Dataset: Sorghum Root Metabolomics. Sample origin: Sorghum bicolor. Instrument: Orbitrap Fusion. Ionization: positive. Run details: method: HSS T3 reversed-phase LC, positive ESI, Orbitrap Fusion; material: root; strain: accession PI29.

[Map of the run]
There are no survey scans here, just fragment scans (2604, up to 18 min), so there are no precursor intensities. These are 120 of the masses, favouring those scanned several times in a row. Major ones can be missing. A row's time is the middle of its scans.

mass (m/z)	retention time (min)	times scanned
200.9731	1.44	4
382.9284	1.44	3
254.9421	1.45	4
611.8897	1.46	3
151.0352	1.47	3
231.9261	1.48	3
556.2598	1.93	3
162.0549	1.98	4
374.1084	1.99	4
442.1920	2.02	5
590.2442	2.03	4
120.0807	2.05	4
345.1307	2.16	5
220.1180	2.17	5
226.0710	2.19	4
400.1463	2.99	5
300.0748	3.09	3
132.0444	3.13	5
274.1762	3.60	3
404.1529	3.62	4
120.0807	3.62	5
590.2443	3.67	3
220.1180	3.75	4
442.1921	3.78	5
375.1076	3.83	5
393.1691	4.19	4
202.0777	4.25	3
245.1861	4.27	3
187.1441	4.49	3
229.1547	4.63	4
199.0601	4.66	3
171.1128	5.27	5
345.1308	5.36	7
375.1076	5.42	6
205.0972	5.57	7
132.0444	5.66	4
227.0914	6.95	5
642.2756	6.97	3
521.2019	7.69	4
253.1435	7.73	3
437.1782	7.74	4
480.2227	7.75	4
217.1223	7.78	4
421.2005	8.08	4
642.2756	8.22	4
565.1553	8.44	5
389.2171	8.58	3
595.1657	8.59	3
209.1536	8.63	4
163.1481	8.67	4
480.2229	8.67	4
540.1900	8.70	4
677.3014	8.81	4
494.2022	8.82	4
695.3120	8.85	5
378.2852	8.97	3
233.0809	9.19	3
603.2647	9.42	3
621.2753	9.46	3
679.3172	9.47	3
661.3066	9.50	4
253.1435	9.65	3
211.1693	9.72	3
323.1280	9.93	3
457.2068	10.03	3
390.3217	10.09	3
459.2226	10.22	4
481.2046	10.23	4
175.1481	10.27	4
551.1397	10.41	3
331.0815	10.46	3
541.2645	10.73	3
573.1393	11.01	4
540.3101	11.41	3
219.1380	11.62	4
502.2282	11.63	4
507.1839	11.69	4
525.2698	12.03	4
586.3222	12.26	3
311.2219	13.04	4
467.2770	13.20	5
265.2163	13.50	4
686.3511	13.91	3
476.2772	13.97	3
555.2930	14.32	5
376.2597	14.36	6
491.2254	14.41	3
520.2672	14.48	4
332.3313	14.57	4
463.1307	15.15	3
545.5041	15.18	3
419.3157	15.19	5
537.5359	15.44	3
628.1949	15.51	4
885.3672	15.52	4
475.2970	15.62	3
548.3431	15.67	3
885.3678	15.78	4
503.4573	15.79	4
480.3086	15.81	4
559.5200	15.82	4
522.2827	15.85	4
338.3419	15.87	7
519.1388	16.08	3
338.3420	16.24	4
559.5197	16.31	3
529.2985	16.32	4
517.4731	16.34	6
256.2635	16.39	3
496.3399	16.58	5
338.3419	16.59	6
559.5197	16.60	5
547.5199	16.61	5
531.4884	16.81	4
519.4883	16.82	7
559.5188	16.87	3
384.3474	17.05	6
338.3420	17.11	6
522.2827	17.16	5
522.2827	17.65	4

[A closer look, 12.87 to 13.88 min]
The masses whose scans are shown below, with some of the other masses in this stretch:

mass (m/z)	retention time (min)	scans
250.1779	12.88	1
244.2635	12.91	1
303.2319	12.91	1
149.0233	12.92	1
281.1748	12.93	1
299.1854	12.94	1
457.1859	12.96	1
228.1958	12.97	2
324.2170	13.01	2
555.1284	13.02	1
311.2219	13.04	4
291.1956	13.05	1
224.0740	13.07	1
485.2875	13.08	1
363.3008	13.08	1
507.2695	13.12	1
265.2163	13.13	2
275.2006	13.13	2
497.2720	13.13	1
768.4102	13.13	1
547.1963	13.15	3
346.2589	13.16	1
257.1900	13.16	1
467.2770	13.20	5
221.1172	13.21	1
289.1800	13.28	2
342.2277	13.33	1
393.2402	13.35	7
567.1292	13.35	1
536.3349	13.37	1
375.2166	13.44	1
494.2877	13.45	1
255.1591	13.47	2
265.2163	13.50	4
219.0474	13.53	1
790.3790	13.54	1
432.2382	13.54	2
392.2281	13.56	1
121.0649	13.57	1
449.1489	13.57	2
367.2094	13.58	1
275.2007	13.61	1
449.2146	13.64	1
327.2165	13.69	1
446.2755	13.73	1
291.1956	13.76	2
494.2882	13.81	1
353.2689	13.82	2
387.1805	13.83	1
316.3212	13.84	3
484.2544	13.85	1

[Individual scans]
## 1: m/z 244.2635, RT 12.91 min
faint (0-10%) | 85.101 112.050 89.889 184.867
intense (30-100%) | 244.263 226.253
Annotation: Ion C15H34NO+, likely [M+H]+ of C15H33NO; structure open.
Peak assignments:
244.263 C15H34NO+ (precursor)
226.253 C15H32N+ (loss of H2O)
85.101 C6H13+ (loss of C9H21NO)

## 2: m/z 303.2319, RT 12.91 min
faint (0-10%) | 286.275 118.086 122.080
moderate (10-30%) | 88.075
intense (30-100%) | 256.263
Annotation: Fragments with one fitting formula: 88.075 C4H10NO+.

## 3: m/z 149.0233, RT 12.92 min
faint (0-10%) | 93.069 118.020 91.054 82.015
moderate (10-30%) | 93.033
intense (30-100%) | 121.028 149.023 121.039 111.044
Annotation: Ion formula C8H5O3+; adduct and structure open. A better scan would help confirm this.
Peak assignments:
149.023 C8H5O3+ (precursor)
121.028 C7H5O2+ (loss of CO)
93.033 C6H5O+ (loss of C2O2)

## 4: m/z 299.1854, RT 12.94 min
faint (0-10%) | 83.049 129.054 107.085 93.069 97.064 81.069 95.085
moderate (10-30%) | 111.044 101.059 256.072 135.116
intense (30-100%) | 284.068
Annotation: Best ion formula, uncertain: C16H27O5+. This spectrum alone may not be enough to confirm it.

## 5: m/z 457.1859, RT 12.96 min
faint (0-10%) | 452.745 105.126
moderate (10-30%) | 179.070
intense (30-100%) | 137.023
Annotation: Best ion formula, uncertain: C25H29O8+.
Peak assignments:
179.070 C10H11O3+
137.023 C7H5O3+

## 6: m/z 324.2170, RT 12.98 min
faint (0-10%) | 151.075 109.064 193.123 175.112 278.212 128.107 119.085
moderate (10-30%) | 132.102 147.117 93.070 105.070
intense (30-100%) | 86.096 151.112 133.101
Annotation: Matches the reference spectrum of JA-L-Ile. Formula C18H29NO4, ion [M+H]+, structure CCC=CCC1C(=O)CCC1CC(=O)NC(C(=O)O)C(C)CC. No standard was run, so an isomer is possible. Compound class: Organic acids and derivatives / Carboxylic acids and derivatives.
Peak assignments:
193.123 C12H17O2+ (loss of C6H13NO2)
175.112 C12H15O+ (loss of C6H15NO3)
151.112 C10H15O+ (loss of C8H15NO3)
147.117 C11H15+ (loss of C7H15NO4)
133.101 C10H13+ (loss of C8H17NO4)
132.102 C6H14NO2+ (loss of C12H16O2)
128.107 C7H14NO+ (loss of C11H16O3)
119.085 C9H11+
109.064 C7H9O+
105.070 C8H9+
93.070 C7H9+
86.096 C5H12N+

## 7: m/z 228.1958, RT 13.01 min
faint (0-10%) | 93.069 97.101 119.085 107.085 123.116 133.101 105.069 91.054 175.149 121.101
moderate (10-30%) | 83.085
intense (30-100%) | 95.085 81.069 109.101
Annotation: Ion formula C13H26NO2+; adduct and structure open.
Peak assignments:
133.101 C10H13+
123.116 C9H15+ (loss of C4H11NO2)
119.085 C9H11+
109.101 C8H13+ (loss of C5H13NO2)
107.085 C8H11+
105.069 C8H9+
97.101 C7H13+ (loss of C6H13NO2)
95.085 C7H11+ (loss of C6H15NO2)
93.069 C7H9+
91.054 C7H7+
83.085 C6H11+ (loss of C7H15NO2)
81.069 C6H9+ (loss of C7H17NO2)

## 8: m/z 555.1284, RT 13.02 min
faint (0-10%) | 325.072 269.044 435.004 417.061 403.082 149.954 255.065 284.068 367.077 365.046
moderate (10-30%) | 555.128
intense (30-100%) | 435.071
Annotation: Ion formula C31H23O10+; adduct and structure open.

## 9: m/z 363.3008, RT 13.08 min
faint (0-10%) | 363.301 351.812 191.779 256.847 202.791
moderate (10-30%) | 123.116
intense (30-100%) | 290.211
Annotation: Best ion formula, uncertain: C22H39N2O2+.
Possible structures for C22H38N2O2 [M+H]+ (probability):
0.27 CCOC(=O)C(CCN(CC)CC)(CCN(CC)CC)c1ccccc1
0.73 none of these
Peak assignments:
363.301 C22H39N2O2+ (precursor)
290.211 C18H28NO2+ (loss of C4H11N)
123.116 C9H15+

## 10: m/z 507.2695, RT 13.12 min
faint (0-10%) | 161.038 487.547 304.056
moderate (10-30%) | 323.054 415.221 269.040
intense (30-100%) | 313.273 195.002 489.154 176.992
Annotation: Likely the lipid LPG 16:0 (C22H45O9P, [M+Na]+).
Peak assignments:
415.221 C19H37NaO6P+ (loss of C3H8O3)
313.273 C19H37O3+ (loss of C3H8NaO6P)
195.002 C3H9NaO6P+
176.992 C3H7NaO5P+

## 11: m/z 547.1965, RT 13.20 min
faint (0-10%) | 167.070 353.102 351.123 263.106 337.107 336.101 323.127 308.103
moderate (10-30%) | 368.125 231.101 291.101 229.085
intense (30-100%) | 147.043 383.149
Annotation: Ion C31H31O9+, likely [M+H]+ of C31H30O9; structure open.
Peak assignments:
383.149 C22H23O6+ (loss of C9H8O3)
368.125 C21H20O6+•
353.102 C20H17O6+ (loss of C11H14O3)
337.107 C20H17O5+
323.127 C20H19O4+
291.101 C19H15O3+
263.106 C18H15O2+
231.101 C14H15O3+
229.085 C14H13O3+
167.070 C9H11O3+
147.043 C9H7O2+

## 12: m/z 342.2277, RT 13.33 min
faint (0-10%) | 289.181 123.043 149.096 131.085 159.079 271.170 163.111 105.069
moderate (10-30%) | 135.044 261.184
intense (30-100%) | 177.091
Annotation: Formula candidates: C18H32NO5+, score 0.89. The first would be C18H31NO5 as [M+H]+. Assuming C18H32NO5+: peaks explained: 261.184 C17H25O2+, 177.091 C11H13O2+, 163.111 C11H15O+, 159.079 C11H11O+, 149.096 C10H13O+, 135.044 C8H7O2+, 131.085 C10H11+, 123.043 C7H7O2+, 105.069 C8H9+.

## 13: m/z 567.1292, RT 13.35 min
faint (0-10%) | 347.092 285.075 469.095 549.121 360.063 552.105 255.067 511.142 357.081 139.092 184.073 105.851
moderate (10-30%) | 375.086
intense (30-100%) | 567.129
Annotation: Ion C32H23O10+, likely [M+H]+ of C32H22O10; structure open.

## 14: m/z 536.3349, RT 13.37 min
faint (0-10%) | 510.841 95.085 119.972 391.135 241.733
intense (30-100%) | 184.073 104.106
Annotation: Ion C26H51NO8P+, likely [M+H]+ of C26H50NO8P; structure open. Likely class: Glycerophospholipids. A better scan would help confirm this.
Peak assignments:
184.073 C5H15NO4P+
104.106 C5H14NO+
95.085 C7H11+

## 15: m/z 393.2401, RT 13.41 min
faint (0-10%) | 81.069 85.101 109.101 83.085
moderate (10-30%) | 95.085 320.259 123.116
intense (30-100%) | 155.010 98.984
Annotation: Ion formula C19H38O6P+; adduct and structure open. Likely class: Glycerophospholipids.
Peak assignments:
155.010 C3H8O5P+
123.116 C9H15+
109.101 C8H13+
98.984 H4O4P+
95.085 C7H11+
85.101 C6H13+
83.085 C6H11+
81.069 C6H9+

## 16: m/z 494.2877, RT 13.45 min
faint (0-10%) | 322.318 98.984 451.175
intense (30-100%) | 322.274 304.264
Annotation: Best ion formula, uncertain: C23H45NO8P+.
Peak assignments:
322.274 C20H36NO2+ (loss of C3H9O6P)

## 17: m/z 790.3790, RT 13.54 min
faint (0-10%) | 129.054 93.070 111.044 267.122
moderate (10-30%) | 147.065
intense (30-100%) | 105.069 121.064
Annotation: Best ion formula, uncertain: C44H56NO12+. This ion alone may not settle the call.
Peak assignments:
147.065 C6H11O4+
129.054 C6H9O3+
121.064 C8H9O+
111.044 C6H7O2+
105.069 C8H9+
93.070 C7H9+

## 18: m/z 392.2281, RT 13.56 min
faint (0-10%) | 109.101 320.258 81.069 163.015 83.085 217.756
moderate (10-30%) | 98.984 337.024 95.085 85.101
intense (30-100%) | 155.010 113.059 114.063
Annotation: Best ion formula, uncertain: C18H34NO8+. This ion alone may not settle the call. Much of the strong signal is not assigned to this ion.

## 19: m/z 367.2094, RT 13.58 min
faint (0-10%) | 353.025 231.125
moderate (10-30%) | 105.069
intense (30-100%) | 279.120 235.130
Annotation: Best ion formula, uncertain: C18H32NaO6+. A better scan would help confirm this.
Peak assignments:
279.120 C13H20NaO5+ (loss of C5H12O)
235.130 C12H20NaO3+ (loss of C6H12O3)
105.069 C8H9+

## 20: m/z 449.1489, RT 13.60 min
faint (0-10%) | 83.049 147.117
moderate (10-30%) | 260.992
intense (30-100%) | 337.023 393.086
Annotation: Ion C19H31O8P2+, likely [M+H]+ of C19H30O8P2; structure open.
Possible structures for C19H30O8P2 [M+H]+ (probability):
0.51 CC(C)(C)c1ccc(OP2(=O)OCC3(COP(=O)(O)OC3)CO2)c(C(C)(C)C)c1
0.49 none of these
Peak assignments:
337.023 C11H15O8P2+ (loss of C8H16)
260.992 C5H11O8P2+ (loss of C14H20)
83.049 C5H7O+

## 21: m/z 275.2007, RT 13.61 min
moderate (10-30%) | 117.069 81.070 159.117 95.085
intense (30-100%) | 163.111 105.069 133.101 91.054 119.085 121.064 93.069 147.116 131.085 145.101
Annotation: Ion formula C18H27O2+; adduct and structure open.
Peak assignments:
163.111 C11H15O+ (loss of C7H12O)
159.117 C12H15+ (loss of C6H12O2)
147.116 C11H15+ (loss of C7H12O2)
145.101 C11H13+ (loss of C7H14O2)
133.101 C10H13+ (loss of C8H14O2)
131.085 C10H11+ (loss of C8H16O2)
121.064 C8H9O+ (loss of C10H18O)
119.085 C9H11+ (loss of C9H16O2)
117.069 C9H9+ (loss of C9H18O2)
105.069 C8H9+ (loss of C10H18O2)
95.085 C7H11+ (loss of C11H16O2)
93.069 C7H9+ (loss of C11H18O2)
91.054 C7H7+ (loss of C11H20O2)
81.070 C6H9+ (loss of C12H18O2)

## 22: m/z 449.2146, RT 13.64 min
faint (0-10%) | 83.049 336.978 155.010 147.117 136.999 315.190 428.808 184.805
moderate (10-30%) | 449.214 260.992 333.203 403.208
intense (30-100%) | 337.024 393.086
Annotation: Neutral losses: CH2O2 to 403.208. Fragments with one fitting formula: 147.117 C11H15+, 83.049 C5H7O+.

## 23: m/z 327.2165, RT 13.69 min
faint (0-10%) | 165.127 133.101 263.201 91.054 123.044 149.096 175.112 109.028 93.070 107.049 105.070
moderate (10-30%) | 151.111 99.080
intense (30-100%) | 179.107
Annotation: Ion C18H31O5+, likely [M+H]+ of C18H30O5; structure open.
Peak assignments:
179.107 C11H15O2+ (loss of C7H16O3)
175.112 C12H15O+
165.127 C11H17O+ (loss of C7H14O4)
151.111 C10H15O+ (loss of C8H16O4)
149.096 C10H13O+ (loss of C8H18O4)
133.101 C10H13+ (loss of C8H18O5)
123.044 C7H7O2+
109.028 C6H5O2+
107.049 C7H7O+
99.080 C6H11O+
93.070 C7H9+
91.054 C7H7+

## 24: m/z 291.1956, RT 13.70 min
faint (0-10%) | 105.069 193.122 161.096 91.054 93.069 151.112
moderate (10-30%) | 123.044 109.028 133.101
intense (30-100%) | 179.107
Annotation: Appears at about the same time as scan 23, and the two masses fit one molecule, C18H30O5, as [M+H]+ there and [M+H-2H2O]+ here. The ion is then C18H27O3+.
Peak assignments:
193.122 C12H17O2+ (loss of C6H10O)
179.107 C11H15O2+ (loss of C7H12O)
161.096 C11H13O+ (loss of C7H14O2)
133.101 C10H13+ (loss of C8H14O3)
123.044 C7H7O2+ (loss of C11H20O)
109.028 C6H5O2+ (loss of C12H22O)
105.069 C8H9+ (loss of C10H18O3)
91.054 C7H7+

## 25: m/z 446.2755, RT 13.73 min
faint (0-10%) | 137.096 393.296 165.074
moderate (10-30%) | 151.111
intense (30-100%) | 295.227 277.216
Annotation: Fragments with one fitting formula: 151.111 C10H15O+, 137.096 C9H13O+.

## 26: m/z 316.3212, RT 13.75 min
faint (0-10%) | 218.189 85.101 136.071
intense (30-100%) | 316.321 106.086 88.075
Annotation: Ion formula C19H42NO2+; adduct and structure open.
Peak assignments:
316.321 C19H42NO2+ (precursor)
85.101 C6H13+

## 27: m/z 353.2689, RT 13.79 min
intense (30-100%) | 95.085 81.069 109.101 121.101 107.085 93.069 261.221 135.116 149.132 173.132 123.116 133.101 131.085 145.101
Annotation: Lipid MG 18:3 (C21H36O4, [M+H]+); chains and positions are not fixed.
Peak assignments:
261.221 C18H29O+ (loss of C3H8O3)
173.132 C13H17+
149.132 C11H17+
145.101 C11H13+
135.116 C10H15+
133.101 C10H13+
131.085 C10H11+
123.116 C9H15+
121.101 C9H13+
109.101 C8H13+
107.085 C8H11+
95.085 C7H11+
93.069 C7H9+
81.069 C6H9+

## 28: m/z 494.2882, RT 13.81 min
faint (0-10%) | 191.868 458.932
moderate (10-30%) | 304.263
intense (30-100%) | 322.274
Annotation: Best ion formula, uncertain: C23H45NO8P+. This ion alone may not settle the call.

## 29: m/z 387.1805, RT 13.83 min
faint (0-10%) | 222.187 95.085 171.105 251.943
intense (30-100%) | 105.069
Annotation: Ion C22H27O6+, likely [M+H]+ of C22H26O6; structure open.
Possible structures for C22H26O6 [M+H]+ (probability):
0.48 Cc1ccc(C2OC3COC(c4ccc(C)cc4)OC3C(C(O)CO)O2)cc1
0.52 none of these
Peak assignments:
105.069 C8H9+
95.085 C7H11+

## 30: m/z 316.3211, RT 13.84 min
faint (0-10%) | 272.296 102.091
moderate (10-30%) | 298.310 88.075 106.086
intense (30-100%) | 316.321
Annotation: Ion formula C19H42NO2+; adduct and structure open.
Peak assignments:
316.321 C19H42NO2+ (precursor)
298.310 C19H40NO+ (loss of H2O)

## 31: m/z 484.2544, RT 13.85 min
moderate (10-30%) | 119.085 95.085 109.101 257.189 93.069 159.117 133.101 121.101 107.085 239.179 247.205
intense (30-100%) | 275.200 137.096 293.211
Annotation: Best ion formula, uncertain: C24H38NO9+.
Peak assignments:
293.211 C18H29O3+ (loss of C6H9NO6)
275.200 C18H27O2+
257.189 C18H25O+
247.205 C17H27O+
239.179 C18H23+
159.117 C12H15+
137.096 C9H13O+
133.101 C10H13+
121.101 C9H13+
119.085 C9H11+
109.101 C8H13+
107.085 C8H11+
95.085 C7H11+
93.069 C7H9+

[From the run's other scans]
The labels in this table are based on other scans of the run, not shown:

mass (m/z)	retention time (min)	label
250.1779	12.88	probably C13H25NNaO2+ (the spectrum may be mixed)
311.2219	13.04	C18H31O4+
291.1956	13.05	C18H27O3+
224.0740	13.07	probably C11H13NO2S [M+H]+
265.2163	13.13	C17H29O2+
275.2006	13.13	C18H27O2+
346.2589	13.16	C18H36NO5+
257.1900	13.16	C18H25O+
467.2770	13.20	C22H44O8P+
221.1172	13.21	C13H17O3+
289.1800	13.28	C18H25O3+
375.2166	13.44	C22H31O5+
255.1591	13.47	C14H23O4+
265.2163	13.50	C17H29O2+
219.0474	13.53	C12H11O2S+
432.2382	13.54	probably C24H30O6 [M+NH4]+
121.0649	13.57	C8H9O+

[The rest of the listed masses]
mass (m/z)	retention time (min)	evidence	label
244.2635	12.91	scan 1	probably C15H33NO [M+H]+
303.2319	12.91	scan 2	unassigned
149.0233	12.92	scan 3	probably C8H5O3+
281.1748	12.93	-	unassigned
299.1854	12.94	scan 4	tentatively C16H27O5+
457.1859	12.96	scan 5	tentatively C25H29O8+
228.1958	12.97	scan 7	C13H26NO2+
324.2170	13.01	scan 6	putatively JA-L-Ile or an isomer, C18H29NO4 [M+H]+
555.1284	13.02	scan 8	probably C31H23O10+
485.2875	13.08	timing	probably [M+H]+ of the molecule that gives 507.2695 (likely LPG 16:0)
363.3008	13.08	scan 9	tentatively C22H39N2O2+
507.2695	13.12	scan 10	likely LPG 16:0, C22H45O9P [M+Na]+
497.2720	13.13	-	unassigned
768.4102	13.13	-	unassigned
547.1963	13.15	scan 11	probably C31H30O9 [M+H]+
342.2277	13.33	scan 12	unassigned
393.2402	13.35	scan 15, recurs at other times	C19H38O6P+ (perhaps background, or a peak's tail)
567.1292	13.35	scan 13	probably C32H22O10 [M+H]+
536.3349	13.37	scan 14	probably C26H50NO8P [M+H]+
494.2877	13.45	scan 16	tentatively C23H45NO8P+
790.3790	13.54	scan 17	tentatively C44H56NO12+
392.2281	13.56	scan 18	tentatively C18H34NO8+ (the spectrum may be mixed)
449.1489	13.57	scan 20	probably C19H30O8P2 [M+H]+
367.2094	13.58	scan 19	tentatively C18H32NaO6+
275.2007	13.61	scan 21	C18H27O2+
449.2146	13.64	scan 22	unassigned
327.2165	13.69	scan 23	probably C18H30O5 [M+H]+
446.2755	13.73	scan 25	unassigned
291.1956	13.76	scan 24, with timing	probably [M+H-2H2O]+ of the molecule that gives 327.2165 (C18H30O5)
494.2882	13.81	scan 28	tentatively C23H45NO8P+
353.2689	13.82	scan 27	MG 18:3, C21H36O4 [M+H]+
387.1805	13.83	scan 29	probably C22H26O6 [M+H]+
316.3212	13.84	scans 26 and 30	C19H42NO2+
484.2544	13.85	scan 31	tentatively C24H38NO9+

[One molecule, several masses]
- At 13.12 min, 2 masses probably come from one molecule, likely LPG 16:0 (C22H45O9P): 507.2695 [M+Na]+ and 485.2875 [M+H]+.
- At 13.69 min, 2 masses probably come from one molecule, C18H30O5: 327.2165 [M+H]+ and 291.1956 [M+H-2H2O]+.